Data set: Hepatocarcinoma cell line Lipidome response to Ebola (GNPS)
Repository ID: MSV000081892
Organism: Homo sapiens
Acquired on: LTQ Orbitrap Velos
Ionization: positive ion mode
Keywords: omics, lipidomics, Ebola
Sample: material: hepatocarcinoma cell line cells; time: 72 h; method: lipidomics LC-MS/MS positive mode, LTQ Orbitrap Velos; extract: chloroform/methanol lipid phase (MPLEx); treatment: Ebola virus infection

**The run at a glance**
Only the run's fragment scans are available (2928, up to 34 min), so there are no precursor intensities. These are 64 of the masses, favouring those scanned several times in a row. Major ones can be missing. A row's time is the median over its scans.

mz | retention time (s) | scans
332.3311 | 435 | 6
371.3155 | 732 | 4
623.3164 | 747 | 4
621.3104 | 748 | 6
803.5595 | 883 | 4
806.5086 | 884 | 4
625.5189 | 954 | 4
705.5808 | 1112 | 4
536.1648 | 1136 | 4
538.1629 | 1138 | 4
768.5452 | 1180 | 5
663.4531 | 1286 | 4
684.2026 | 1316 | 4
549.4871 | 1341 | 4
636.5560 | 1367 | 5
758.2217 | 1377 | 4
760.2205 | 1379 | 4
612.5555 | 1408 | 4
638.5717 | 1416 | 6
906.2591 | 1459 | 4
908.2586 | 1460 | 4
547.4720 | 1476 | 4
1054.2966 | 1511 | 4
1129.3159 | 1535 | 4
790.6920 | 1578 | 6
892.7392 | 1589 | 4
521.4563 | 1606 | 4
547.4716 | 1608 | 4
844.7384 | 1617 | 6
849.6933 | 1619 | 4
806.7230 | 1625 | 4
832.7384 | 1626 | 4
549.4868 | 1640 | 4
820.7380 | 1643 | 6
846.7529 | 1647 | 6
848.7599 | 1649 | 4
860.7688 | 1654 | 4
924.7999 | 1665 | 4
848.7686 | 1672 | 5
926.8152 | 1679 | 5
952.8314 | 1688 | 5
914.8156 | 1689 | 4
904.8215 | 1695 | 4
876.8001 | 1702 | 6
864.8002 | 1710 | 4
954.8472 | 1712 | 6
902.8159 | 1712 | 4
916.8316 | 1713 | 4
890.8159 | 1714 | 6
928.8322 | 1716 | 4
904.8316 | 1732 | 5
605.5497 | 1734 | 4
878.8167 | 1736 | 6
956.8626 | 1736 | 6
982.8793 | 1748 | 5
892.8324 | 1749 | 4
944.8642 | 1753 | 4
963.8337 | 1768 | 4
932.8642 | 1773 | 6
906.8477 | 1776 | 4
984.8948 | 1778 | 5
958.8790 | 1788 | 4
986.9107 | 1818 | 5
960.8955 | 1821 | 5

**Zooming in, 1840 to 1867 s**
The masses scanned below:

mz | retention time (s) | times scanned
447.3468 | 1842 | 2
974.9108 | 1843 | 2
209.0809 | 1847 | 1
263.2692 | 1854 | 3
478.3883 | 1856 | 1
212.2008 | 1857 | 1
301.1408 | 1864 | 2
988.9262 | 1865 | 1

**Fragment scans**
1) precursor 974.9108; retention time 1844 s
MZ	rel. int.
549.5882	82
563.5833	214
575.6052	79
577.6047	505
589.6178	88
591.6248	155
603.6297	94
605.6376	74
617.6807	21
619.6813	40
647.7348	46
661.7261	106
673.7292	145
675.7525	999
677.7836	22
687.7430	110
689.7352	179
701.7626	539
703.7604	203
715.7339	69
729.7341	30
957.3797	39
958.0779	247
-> Tentative composition C62H120NO6+.

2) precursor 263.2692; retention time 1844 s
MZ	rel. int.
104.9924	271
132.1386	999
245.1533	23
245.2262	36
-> Tentative composition C14H35N2O2+.
Annotated peaks:
  m/z 132.1386 C7H18NO+

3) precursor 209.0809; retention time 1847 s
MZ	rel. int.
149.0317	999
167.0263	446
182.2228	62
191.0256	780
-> Tentative composition C11H13O4+. A better scan would help confirm this. Much of the strong signal is not assigned to this ion.

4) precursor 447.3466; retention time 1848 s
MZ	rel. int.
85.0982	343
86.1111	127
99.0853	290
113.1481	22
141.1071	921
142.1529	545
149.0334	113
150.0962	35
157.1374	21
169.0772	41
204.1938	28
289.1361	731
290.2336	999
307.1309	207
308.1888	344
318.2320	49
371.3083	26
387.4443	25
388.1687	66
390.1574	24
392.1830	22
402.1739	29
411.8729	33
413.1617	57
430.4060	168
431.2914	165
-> Tentative composition C28H47O4+. Much of the strong signal is not assigned to this ion.

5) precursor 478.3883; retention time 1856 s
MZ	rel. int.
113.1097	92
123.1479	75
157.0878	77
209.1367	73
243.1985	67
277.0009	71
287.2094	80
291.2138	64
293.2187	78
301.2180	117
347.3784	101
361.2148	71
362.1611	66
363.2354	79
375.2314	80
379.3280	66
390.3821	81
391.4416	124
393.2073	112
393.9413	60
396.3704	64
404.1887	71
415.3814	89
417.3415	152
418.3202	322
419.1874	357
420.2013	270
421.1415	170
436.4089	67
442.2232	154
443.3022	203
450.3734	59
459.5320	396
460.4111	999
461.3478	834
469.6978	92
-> Tentative composition C29H52NO4+. Much of the strong signal is not assigned to this ion.

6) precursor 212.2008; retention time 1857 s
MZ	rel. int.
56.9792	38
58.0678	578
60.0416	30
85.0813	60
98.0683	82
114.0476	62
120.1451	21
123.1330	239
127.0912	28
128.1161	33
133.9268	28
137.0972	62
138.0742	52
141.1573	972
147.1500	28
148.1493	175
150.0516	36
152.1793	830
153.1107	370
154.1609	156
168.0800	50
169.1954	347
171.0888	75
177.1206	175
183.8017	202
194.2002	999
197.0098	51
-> Tentative composition C13H26NO+. Much of the strong signal is not assigned to this ion.

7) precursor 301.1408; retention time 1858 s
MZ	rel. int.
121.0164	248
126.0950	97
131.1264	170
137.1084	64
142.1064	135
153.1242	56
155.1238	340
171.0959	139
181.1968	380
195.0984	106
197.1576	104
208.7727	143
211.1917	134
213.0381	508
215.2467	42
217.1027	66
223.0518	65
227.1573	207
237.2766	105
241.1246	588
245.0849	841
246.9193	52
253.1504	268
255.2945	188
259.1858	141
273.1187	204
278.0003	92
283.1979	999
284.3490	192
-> Tentative composition C16H22NaO4+. Much of the strong signal is not assigned to this ion.

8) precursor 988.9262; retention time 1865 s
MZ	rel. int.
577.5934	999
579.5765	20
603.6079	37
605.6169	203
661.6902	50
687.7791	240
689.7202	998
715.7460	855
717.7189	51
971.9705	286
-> Ion C63H122NO6+, likely [M+NH4]+ of C63H118O6; structure open. Class: Glycerolipids.
Annotated peaks:
  m/z 577.5934 C39H77O2+
  m/z 689.7202 C47H93O2+

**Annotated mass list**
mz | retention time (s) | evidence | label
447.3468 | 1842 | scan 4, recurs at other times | tentatively C28H47O4+ (the spectrum may be mixed) (perhaps background, or a peak's tail)
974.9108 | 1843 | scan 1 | tentatively C62H120NO6+
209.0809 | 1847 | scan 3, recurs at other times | tentatively C11H13O4+ (the spectrum may be mixed) (perhaps background, or a peak's tail)
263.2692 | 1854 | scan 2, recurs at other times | tentatively C14H35N2O2+ (perhaps background, or a peak's tail)
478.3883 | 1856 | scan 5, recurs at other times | tentatively C29H52NO4+ (the spectrum may be mixed) (perhaps background, or a peak's tail)
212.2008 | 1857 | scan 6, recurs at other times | tentatively C13H26NO+ (the spectrum may be mixed) (perhaps background, or a peak's tail)
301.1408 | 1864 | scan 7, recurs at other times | tentatively C16H22NaO4+ (the spectrum may be mixed) (perhaps background, or a peak's tail)
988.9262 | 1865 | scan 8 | probably C63H118O6 [M+NH4]+